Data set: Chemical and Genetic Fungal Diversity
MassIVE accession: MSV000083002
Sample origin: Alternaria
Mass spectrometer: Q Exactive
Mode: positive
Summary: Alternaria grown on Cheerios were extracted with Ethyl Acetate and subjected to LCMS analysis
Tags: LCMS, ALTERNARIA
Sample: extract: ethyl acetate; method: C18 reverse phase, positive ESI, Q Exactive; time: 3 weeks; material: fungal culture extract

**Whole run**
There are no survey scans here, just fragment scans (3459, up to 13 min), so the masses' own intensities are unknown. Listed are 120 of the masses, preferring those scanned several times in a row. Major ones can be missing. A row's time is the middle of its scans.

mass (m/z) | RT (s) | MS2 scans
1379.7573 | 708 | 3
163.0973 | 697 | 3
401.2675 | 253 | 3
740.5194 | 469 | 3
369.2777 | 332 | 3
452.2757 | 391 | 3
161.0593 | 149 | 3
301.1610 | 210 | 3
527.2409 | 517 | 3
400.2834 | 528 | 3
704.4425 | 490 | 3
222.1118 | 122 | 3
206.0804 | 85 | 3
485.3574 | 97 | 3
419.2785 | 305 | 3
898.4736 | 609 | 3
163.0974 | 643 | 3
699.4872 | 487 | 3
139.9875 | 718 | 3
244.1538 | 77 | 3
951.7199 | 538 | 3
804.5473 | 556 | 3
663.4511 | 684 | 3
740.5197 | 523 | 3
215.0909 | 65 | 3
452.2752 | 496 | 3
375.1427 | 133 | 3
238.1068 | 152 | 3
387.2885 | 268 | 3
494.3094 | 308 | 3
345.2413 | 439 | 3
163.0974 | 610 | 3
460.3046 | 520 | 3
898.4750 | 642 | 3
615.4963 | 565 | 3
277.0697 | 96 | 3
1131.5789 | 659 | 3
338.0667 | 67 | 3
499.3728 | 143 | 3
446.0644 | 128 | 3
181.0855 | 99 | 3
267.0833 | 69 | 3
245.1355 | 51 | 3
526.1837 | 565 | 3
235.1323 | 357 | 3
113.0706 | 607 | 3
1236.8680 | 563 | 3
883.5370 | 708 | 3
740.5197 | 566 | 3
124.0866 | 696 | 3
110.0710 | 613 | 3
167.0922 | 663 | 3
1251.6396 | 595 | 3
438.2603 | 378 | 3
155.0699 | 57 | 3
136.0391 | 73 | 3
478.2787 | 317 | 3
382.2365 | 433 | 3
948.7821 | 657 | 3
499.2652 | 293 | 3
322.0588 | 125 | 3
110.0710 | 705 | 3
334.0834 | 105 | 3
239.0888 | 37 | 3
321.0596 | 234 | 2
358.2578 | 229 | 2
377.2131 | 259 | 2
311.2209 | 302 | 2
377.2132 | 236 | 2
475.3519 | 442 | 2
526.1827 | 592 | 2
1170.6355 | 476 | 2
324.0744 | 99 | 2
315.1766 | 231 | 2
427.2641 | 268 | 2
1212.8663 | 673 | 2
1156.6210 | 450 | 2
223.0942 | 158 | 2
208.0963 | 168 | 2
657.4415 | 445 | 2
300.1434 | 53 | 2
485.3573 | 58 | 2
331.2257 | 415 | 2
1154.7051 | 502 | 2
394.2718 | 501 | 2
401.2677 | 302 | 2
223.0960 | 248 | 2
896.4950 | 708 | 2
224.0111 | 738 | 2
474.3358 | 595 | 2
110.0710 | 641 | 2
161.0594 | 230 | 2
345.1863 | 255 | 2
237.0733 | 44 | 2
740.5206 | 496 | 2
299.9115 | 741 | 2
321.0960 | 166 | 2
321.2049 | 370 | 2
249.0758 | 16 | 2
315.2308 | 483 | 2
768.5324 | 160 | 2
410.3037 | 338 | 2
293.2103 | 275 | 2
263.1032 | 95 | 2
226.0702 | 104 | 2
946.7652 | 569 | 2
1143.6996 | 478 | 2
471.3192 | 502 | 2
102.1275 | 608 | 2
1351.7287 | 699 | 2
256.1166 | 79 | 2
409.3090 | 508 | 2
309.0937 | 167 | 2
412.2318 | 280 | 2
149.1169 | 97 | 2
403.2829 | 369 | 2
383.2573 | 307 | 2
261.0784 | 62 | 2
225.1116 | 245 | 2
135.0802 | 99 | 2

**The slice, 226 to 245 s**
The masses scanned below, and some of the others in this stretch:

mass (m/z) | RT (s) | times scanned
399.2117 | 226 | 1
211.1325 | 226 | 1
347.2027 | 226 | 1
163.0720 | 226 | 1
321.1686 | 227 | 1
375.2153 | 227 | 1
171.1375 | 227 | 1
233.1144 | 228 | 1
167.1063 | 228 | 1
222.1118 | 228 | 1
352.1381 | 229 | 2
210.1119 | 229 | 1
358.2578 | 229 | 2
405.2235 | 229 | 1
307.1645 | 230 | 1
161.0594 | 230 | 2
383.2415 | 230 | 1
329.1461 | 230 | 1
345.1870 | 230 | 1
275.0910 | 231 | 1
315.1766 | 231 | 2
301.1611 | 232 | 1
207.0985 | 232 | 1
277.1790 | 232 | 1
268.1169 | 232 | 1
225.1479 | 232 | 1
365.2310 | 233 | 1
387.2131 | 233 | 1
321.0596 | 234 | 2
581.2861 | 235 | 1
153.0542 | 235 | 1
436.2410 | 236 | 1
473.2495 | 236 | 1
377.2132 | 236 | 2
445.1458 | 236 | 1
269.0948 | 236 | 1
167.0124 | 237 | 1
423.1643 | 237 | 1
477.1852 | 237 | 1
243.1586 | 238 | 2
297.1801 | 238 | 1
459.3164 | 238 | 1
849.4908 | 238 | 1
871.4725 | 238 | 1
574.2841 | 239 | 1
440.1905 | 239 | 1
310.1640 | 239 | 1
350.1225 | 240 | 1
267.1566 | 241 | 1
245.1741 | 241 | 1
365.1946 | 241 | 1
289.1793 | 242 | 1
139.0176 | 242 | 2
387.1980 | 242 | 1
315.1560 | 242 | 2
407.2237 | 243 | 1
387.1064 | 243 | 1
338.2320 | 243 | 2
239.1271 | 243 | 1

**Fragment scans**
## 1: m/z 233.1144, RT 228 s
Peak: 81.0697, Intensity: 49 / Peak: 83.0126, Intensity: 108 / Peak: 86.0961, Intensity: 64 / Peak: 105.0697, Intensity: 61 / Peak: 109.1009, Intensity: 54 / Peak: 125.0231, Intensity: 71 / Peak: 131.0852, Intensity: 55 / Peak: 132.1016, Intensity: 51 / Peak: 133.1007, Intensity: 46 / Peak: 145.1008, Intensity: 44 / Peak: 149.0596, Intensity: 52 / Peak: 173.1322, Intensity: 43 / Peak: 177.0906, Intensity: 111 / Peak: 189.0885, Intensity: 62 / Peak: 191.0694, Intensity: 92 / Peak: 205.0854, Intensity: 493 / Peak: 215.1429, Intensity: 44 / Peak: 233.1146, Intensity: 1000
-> Fragments with one fitting formula: 125.0231 C6H5O3+, 109.1009 C8H13+, 105.0697 C8H9+, 86.0961 C5H12N+, 83.0126 C4H3O2+. Formula: undetermined. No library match.

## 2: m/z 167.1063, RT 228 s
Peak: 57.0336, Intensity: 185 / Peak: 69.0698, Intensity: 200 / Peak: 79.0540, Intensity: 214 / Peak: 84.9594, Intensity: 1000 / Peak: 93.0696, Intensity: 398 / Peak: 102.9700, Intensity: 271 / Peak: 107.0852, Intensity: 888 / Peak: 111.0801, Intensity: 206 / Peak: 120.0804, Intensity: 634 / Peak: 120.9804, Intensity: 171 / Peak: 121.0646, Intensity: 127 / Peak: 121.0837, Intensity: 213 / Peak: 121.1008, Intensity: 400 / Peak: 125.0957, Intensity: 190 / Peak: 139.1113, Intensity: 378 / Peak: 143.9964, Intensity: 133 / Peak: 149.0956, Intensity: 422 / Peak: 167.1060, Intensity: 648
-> Losses from the precursor: H2O to 149.0956, CO to 139.1113, CH2O2 to 121.1008, C2H4O2 to 107.0852. Fragments with one fitting formula: 149.0956 C10H13O+, 121.1008 C9H13+, 120.0804 C8H10N+, 107.0852 C8H11+, 93.0696 C7H9+. Formula: undetermined. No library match.

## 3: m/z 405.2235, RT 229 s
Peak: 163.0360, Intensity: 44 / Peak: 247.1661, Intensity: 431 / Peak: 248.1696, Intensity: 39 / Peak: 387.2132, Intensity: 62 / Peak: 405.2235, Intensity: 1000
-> Losses from the precursor: H2O to 387.2132. C21H34NaO6+; most likely C21H34O6 as [M+Na]+. No structure assigned. Estimated probability 0.89.
Structure candidates for C21H34O6 [M+Na]+, most likely first:
BCA 6, CC(CCC(O)C(C)(C)O)C1=CCC(C)(O)C1CC1=C(O)C(O)CCC1=O, p=0.10
Bicycloalternarene B, CC(=CCCC(C)(O)C1CC2=C(CCC(O)C2=O)O1)CCC(O)C(C)(C)O, p=0.05
Bicycloalternarene A, CC(C)=CCCC(C)(O)C(O)CCC(C)(O)C1CC2=C(CCC(O)C2=O)O1, p=0.04
other, p=0.81

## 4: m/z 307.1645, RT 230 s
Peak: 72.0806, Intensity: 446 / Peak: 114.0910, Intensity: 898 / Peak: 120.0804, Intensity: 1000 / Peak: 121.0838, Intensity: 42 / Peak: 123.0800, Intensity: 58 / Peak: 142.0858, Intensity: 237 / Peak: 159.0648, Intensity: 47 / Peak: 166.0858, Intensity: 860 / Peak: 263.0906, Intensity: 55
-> [M+H]+ of C16H22N2O4; a weak lead is Acetyl-valyl-phenylalanine, CC(=O)NC(C(=O)NC(Cc1ccccc1)C(=O)O)C(C)C or something close to it. Estimated probability 0.55.

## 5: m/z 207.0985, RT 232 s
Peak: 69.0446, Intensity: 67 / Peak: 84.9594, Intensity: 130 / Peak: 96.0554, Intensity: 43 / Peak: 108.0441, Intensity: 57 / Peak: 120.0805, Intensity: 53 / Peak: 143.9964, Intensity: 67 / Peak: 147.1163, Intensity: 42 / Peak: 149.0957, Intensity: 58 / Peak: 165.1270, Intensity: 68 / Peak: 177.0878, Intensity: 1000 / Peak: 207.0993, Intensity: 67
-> Losses from the precursor: CH2O to 177.0878. Best ion formula, uncertain: C10H16NaO3+. This scan alone may not settle the call. Estimated probability 0.79.

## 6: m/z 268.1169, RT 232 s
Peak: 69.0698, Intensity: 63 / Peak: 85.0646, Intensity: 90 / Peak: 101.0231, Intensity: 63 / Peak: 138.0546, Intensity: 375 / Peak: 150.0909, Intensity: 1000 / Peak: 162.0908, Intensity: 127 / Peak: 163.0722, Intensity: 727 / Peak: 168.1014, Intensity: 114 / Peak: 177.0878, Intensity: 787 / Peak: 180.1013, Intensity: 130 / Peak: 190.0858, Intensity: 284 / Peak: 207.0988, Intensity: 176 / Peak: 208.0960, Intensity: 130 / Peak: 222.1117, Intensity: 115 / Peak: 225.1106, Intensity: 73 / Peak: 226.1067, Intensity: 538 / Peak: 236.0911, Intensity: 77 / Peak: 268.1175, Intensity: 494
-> Losses from the precursor: C2H2O to 226.1067, CH2O2 to 222.1117, C2H4O2 to 208.0960. C13H18NO5+; most likely C13H17NO5 as [M+H]+. No structure assigned. This scan alone may not settle the call. Estimated probability 0.93.
Structure candidates for C13H17NO5 [M+H]+, most likely first:
CC(=O)OCc1ccc(C=O)n1CCCCC(=O)O (in silico), p=0.08
CC(=O)OCC(=O)c1cccn1CC(C)OC(C)=O, p=0.03
other, p=0.89

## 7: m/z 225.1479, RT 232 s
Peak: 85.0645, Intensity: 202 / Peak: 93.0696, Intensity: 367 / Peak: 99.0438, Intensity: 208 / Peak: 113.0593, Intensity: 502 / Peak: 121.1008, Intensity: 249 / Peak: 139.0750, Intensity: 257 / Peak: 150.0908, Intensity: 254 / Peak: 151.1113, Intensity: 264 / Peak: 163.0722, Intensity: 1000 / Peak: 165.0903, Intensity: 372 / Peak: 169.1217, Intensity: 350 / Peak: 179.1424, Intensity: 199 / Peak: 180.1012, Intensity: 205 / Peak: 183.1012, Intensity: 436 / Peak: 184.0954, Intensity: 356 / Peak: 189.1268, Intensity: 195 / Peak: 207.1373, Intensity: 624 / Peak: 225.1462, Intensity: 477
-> Losses from the precursor: H2O to 207.1373, 2 H2O to 189.1268, C3H6 to 183.1012, CH2O2 to 179.1424. C13H21O3+; most likely C13H20O3 as [M+H]+. No structure assigned. Estimated probability 0.73.

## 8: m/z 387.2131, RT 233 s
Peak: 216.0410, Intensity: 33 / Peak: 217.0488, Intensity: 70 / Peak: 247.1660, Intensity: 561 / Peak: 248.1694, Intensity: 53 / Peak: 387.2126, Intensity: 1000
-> Best ion formula, uncertain: C21H32NaO5+. This scan alone may not settle the call. Estimated probability 0.88.

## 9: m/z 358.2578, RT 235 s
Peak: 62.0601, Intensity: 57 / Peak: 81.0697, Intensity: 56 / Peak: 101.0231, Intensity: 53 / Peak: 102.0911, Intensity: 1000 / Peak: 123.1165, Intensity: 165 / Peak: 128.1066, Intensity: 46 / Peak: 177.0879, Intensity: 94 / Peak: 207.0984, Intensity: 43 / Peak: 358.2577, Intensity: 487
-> Best ion formula, uncertain: C19H36NO5+. Estimated probability 0.61.
Structure candidates for C19H35NO5 [M+H]+, most likely first:
CCCCOC(=O)CCC(=O)OC1CC(C)(C)N(CCO)C(C)(C)C1 (in silico), p=0.12
other, p=0.88

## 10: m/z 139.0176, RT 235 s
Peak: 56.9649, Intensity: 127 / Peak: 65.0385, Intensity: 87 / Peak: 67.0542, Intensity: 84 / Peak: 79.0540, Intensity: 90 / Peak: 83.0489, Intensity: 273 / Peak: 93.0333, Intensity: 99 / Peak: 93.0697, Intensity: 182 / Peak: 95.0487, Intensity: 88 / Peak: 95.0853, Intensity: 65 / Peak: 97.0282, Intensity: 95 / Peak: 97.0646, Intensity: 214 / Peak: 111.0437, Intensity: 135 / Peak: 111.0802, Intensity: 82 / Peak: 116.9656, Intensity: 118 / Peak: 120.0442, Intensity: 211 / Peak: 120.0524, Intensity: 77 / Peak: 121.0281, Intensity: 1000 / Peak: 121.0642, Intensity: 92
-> Reads as calcium adduct ion (CaC4H7N2O+). This scan alone may not settle the call. Estimated probability 0.77.

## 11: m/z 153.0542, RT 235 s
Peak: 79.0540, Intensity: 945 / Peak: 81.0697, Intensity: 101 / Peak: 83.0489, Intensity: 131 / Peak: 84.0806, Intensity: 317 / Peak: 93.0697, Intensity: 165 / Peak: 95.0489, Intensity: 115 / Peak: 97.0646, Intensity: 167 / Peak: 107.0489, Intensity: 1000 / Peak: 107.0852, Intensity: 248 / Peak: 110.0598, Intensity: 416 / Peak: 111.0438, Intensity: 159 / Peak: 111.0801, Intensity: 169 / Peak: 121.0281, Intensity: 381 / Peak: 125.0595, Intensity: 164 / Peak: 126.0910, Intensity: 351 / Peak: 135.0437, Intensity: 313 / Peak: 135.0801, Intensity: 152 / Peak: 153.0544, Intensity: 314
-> Losses from the precursor: H2O to 135.0437, CH4O to 121.0281, CH2O2 to 107.0489, C2H2O3 to 79.0540. Fragments with one fitting formula: 125.0595 C7H9O2+, 107.0489 C7H7O+, 97.0646 C6H9O+, 93.0697 C7H9+, 79.0540 C6H7+. Formula: undetermined. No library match.

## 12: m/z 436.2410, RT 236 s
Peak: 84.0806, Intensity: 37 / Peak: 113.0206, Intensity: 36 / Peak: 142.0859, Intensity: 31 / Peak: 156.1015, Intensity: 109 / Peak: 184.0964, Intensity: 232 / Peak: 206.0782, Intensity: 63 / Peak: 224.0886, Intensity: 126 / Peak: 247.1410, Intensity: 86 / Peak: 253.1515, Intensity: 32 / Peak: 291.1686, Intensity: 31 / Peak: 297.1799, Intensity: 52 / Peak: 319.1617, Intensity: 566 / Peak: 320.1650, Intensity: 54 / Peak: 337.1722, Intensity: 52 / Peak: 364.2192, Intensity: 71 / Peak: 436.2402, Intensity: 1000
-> C20H35N3NaO6+; most likely C20H35N3O6 as [M+Na]+. No structure assigned. Estimated probability 0.97.

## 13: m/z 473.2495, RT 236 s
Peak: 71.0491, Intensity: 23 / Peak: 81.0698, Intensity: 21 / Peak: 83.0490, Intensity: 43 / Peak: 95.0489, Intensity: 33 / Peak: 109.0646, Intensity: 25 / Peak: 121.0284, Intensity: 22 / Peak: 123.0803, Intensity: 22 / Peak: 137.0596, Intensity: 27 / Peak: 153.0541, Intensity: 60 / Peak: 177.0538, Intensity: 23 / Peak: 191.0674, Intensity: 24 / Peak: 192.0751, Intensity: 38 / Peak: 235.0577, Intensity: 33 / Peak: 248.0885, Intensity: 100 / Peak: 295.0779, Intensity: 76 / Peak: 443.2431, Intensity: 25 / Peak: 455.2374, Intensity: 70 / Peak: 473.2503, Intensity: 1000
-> Fragments with one fitting formula: 153.0541 C8H9O3+, 137.0596 C8H9O2+, 109.0646 C7H9O+, 95.0489 C6H7O+, 83.0490 C5H7O+. Formula: undetermined. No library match.

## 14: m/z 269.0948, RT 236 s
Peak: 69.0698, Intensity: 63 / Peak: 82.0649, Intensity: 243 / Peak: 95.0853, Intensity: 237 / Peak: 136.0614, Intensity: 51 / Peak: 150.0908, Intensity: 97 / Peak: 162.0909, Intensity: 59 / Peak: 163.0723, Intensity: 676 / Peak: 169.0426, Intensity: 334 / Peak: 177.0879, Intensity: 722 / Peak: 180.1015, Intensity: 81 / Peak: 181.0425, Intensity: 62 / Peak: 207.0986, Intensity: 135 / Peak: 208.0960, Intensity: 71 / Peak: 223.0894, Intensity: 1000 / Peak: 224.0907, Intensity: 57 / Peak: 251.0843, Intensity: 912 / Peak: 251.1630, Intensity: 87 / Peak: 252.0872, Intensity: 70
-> Losses from the precursor: H2O to 251.0843, CH2O2 to 223.0894. C12H17N2O3S+; most likely C12H16N2O3S as [M+H]+. No structure assigned. Estimated probability 0.80.

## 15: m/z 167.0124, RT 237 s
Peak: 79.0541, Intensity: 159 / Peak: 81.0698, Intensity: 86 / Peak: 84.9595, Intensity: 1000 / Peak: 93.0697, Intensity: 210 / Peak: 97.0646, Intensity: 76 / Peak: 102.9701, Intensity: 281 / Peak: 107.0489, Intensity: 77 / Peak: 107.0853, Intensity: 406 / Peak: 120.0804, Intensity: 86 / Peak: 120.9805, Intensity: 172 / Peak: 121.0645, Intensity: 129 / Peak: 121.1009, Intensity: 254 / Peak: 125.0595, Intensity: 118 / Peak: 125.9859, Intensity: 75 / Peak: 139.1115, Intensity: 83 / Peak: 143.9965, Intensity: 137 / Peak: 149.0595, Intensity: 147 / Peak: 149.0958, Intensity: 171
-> Reads as calcium adduct ion (CaC5H7N2O2+). This scan alone may not settle the call. Estimated probability 0.74.

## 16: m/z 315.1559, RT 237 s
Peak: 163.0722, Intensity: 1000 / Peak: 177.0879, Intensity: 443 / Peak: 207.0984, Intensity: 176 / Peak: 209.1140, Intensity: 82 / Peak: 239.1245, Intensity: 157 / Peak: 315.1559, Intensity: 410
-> Best ion formula, uncertain: C17H24NaO4+. This ion alone may not settle the call. Estimated probability 0.88.

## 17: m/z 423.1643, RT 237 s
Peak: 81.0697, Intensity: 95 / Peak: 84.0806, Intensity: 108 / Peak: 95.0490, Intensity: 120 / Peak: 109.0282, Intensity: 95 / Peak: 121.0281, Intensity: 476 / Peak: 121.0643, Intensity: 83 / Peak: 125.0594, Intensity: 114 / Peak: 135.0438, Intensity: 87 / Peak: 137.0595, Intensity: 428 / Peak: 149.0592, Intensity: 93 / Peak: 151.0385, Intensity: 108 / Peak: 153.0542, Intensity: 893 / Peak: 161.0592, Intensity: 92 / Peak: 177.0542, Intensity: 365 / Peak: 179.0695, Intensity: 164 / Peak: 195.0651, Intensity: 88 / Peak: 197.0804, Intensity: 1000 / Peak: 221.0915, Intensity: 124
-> Fragments with one fitting formula: 153.0542 C8H9O3+, 137.0595 C8H9O2+, 125.0594 C7H9O2+, 95.0490 C6H7O+, 84.0806 C5H10N+. Formula: undetermined. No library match.

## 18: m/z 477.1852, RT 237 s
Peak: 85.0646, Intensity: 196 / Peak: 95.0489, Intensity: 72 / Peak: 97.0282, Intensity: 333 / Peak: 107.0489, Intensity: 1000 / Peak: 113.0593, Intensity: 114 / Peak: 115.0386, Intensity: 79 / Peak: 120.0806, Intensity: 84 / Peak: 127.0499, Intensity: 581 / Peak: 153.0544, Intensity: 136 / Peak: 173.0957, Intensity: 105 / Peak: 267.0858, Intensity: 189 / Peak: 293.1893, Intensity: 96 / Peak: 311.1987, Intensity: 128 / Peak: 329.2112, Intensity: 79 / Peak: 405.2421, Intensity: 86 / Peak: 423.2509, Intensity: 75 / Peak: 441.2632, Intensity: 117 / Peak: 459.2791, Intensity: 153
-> Best ion formula, uncertain: C26H30NaO7+. This ion alone may not settle the call. Estimated probability 0.50.

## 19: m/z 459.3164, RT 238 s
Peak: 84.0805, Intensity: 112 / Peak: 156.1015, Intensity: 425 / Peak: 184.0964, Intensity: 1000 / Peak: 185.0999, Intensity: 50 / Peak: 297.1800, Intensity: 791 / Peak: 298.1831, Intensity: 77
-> Fragments with one fitting formula: 156.1015 C8H14NO2+, 84.0805 C5H10N+. Ranked ion formulas (unconfirmed): C22H43N4O6+, score 0.71. The first would be C22H42N4O6 as [M+H]+. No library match.

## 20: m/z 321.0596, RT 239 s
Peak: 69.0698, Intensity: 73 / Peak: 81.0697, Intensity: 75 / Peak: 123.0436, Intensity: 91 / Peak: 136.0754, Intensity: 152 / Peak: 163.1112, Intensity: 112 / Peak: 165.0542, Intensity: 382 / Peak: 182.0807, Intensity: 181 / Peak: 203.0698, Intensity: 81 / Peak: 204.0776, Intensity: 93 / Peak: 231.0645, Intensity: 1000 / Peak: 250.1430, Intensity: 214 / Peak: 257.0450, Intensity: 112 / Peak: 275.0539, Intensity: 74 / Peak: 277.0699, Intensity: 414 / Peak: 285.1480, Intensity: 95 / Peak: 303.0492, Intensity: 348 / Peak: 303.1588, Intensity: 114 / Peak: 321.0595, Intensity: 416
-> Losses from the precursor: H2O to 303.0492, CO2 to 277.0699, CH2O2 + H2O to 257.0450. [M+H]+ of C15H12O8; a weak lead is alternarian acid, COc1cc(O)c(C(=O)O)c(-c2c(C)cc(C(=O)O)oc2=O)c1 or something close to it. Estimated probability 0.52.
Structure candidates for C15H12O8 [M+H]+, most likely first:
alternarian acid, COc1cc(O)c(C(=O)O)c(-c2c(C)cc(C(=O)O)oc2=O)c1, p=0.09
Alternatain B, COc1cc(O)c(C(=O)O)c(-c2cc(=O)oc(C(=O)O)c2C)c1, p=0.05
other, p=0.86

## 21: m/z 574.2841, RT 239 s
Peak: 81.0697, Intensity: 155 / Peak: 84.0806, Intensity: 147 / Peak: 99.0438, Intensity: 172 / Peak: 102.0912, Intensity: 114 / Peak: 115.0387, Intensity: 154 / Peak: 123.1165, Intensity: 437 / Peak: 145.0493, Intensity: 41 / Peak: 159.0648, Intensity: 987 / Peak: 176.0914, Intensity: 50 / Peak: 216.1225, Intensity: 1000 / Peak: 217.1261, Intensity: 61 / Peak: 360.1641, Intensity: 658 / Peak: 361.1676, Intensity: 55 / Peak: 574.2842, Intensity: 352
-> Best ion formula, uncertain: C27H44NO12+. Estimated probability 0.78.

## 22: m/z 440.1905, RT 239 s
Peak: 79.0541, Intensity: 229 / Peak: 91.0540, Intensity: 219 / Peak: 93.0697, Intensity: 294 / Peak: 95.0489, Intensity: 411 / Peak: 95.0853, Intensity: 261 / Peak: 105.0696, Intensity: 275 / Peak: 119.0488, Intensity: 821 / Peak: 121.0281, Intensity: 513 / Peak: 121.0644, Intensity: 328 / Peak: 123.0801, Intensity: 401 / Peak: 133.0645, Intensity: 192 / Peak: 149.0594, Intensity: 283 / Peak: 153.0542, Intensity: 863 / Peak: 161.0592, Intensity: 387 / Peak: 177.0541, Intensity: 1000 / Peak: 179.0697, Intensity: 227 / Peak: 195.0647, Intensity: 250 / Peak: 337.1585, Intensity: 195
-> C21H30NO9+; most likely C21H26O9 as [M+NH4]+. No structure assigned. Estimated probability 0.97.

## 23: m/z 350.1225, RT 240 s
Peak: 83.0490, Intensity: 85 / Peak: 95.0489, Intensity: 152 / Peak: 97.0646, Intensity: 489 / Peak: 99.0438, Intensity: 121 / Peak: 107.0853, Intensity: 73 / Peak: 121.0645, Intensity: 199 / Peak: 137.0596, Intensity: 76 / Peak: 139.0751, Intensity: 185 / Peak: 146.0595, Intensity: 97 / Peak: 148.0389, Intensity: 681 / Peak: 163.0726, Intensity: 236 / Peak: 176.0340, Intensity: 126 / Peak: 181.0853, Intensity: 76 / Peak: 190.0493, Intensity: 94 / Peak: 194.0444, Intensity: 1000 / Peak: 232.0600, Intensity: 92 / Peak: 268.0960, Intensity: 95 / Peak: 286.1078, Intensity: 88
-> C17H20NO7+; most likely C17H19NO7 as [M+H]+. No structure assigned. This scan alone may not settle the call. Estimated probability 0.87.

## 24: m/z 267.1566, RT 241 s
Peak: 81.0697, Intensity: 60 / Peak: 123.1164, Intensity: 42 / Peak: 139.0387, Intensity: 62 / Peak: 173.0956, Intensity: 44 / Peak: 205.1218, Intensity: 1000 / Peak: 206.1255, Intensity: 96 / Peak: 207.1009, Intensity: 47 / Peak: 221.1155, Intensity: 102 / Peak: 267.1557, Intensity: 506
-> Losses from the precursor: C2H6O to 221.1155. Ion formula C13H24NaO4+; adduct and structure open. This ion alone may not settle the call.

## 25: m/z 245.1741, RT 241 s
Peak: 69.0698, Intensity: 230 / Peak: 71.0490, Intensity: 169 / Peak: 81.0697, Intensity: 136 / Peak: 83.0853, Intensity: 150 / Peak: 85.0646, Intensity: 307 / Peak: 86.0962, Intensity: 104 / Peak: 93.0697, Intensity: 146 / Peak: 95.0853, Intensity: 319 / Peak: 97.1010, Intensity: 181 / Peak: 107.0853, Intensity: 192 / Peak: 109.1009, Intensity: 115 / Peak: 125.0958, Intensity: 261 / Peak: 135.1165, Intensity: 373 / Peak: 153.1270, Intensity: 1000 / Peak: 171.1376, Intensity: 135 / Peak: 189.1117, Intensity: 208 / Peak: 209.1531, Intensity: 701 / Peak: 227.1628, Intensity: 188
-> Losses from the precursor: H2O to 227.1628, 2 H2O to 209.1531, C4H8 to 189.1117. Fragments with one fitting formula: 153.1270 C10H17O+, 125.0958 C8H13O+, 95.0853 C7H11+, 85.0646 C5H9O+, 69.0698 C5H9+. Formula: undetermined. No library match.

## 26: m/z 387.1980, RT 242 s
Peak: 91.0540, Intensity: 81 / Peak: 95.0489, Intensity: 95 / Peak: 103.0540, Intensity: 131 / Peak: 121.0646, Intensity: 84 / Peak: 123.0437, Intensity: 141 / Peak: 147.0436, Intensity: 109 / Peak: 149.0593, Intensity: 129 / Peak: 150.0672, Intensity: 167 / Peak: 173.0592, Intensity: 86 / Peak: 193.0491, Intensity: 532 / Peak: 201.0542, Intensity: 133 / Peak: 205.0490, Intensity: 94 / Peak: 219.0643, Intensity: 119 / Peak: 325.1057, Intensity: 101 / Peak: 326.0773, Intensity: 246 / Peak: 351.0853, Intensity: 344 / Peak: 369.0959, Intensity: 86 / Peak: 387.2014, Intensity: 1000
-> Fragments with one fitting formula: 123.0437 C7H7O2+, 121.0646 C8H9O+, 103.0540 C8H7+, 95.0489 C6H7O+, 91.0540 C7H7+. Formula: undetermined. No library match.

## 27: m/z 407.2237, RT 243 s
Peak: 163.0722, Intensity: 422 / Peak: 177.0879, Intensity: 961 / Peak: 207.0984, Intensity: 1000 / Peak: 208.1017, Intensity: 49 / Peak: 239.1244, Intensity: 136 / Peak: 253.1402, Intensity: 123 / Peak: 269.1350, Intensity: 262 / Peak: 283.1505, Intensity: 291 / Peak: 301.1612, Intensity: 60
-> C15H31N6O7+; most likely C15H30N6O7 as [M+H]+. No structure assigned. Estimated probability 0.75.
Structure candidates for C15H30N6O7 [M+H]+, most likely first:
COCOCN(COC)c1nc(N(CO)COC)nc(N(COC)COC)n1, p=0.49
other, p=0.51

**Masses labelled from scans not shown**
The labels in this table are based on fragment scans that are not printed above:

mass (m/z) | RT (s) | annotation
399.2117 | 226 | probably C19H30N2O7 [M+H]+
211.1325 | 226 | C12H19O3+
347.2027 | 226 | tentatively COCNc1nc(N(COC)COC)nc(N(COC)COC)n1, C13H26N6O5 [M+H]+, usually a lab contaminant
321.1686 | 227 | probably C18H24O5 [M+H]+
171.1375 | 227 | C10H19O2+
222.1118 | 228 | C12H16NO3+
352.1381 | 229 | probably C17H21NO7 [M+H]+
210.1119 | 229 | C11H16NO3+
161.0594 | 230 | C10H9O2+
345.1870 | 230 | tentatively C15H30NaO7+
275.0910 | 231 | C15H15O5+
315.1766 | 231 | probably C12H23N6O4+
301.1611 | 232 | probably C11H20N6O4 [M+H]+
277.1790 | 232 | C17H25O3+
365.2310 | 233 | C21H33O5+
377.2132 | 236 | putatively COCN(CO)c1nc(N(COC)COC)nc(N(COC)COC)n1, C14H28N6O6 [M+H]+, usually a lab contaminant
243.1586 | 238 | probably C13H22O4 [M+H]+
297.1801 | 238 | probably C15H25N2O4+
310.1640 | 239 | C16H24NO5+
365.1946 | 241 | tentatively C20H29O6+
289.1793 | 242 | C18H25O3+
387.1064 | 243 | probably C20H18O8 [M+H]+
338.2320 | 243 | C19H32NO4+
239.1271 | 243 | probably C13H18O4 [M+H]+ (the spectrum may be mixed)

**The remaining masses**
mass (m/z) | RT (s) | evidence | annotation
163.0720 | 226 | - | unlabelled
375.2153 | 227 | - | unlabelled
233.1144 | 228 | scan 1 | unlabelled
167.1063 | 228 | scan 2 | unlabelled
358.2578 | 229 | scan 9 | tentatively C19H36NO5+
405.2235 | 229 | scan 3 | probably C21H34O6 [M+Na]+
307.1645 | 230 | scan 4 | tentatively Acetyl-valyl-phenylalanine or an isomer, C16H22N2O4 [M+H]+
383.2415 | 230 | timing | probably [M+H]+ of the molecule that gives 405.2235 (C21H34O6)
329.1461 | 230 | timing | probably [M+Na]+ of the molecule that gives 307.1645 (tentatively Acetyl-valyl-phenylalanine or an isomer)
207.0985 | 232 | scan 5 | tentatively C10H16NaO3+
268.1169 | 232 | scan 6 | probably C13H17NO5 [M+H]+
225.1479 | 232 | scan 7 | probably C13H20O3 [M+H]+
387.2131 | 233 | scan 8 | tentatively C21H32NaO5+
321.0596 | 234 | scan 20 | tentatively alternarian acid or an isomer, C15H12O8 [M+H]+
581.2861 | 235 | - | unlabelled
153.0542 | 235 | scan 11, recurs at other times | unlabelled (perhaps background, or a peak's tail)
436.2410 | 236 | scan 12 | probably C20H35N3O6 [M+Na]+
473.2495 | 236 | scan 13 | unlabelled
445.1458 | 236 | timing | probably [M+Na]+ of the molecule that gives 440.1905 (C21H26O9)
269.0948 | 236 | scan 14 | probably C12H16N2O3S [M+H]+
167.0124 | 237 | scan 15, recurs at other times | probably a calcium adduct ion (perhaps background, or a peak's tail)
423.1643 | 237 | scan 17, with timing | probably [M+H]+ of the molecule that gives 440.1905 (C21H26O9)
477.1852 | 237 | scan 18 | tentatively C26H30NaO7+
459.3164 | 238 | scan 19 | unlabelled
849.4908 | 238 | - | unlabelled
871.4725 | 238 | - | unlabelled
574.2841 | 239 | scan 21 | tentatively C27H44NO12+
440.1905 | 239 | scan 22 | probably C21H26O9 [M+NH4]+
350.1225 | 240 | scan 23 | probably C17H19NO7 [M+H]+
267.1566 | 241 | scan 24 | probably C13H24NaO4+
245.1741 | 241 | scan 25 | unlabelled
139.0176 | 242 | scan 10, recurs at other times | probably a calcium adduct ion (perhaps background, or a peak's tail)
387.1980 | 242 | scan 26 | unlabelled
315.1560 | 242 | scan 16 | tentatively C17H24NaO4+
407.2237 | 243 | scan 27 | probably C15H30N6O7 [M+H]+

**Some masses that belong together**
- At 229 s, 2 masses probably come from one molecule, C21H34O6: 405.2235 [M+Na]+ and 383.2415 [M+H]+.
- At 230 s, 2 masses probably come from one molecule, tentatively Acetyl-valyl-phenylalanine or an isomer (C16H22N2O4): 307.1645 [M+H]+ and 329.1461 [M+Na]+.
- At 239 s, 3 masses probably come from one molecule, C21H26O9: 440.1905 [M+NH4]+, 423.1643 [M+H]+ and 445.1458 [M+Na]+.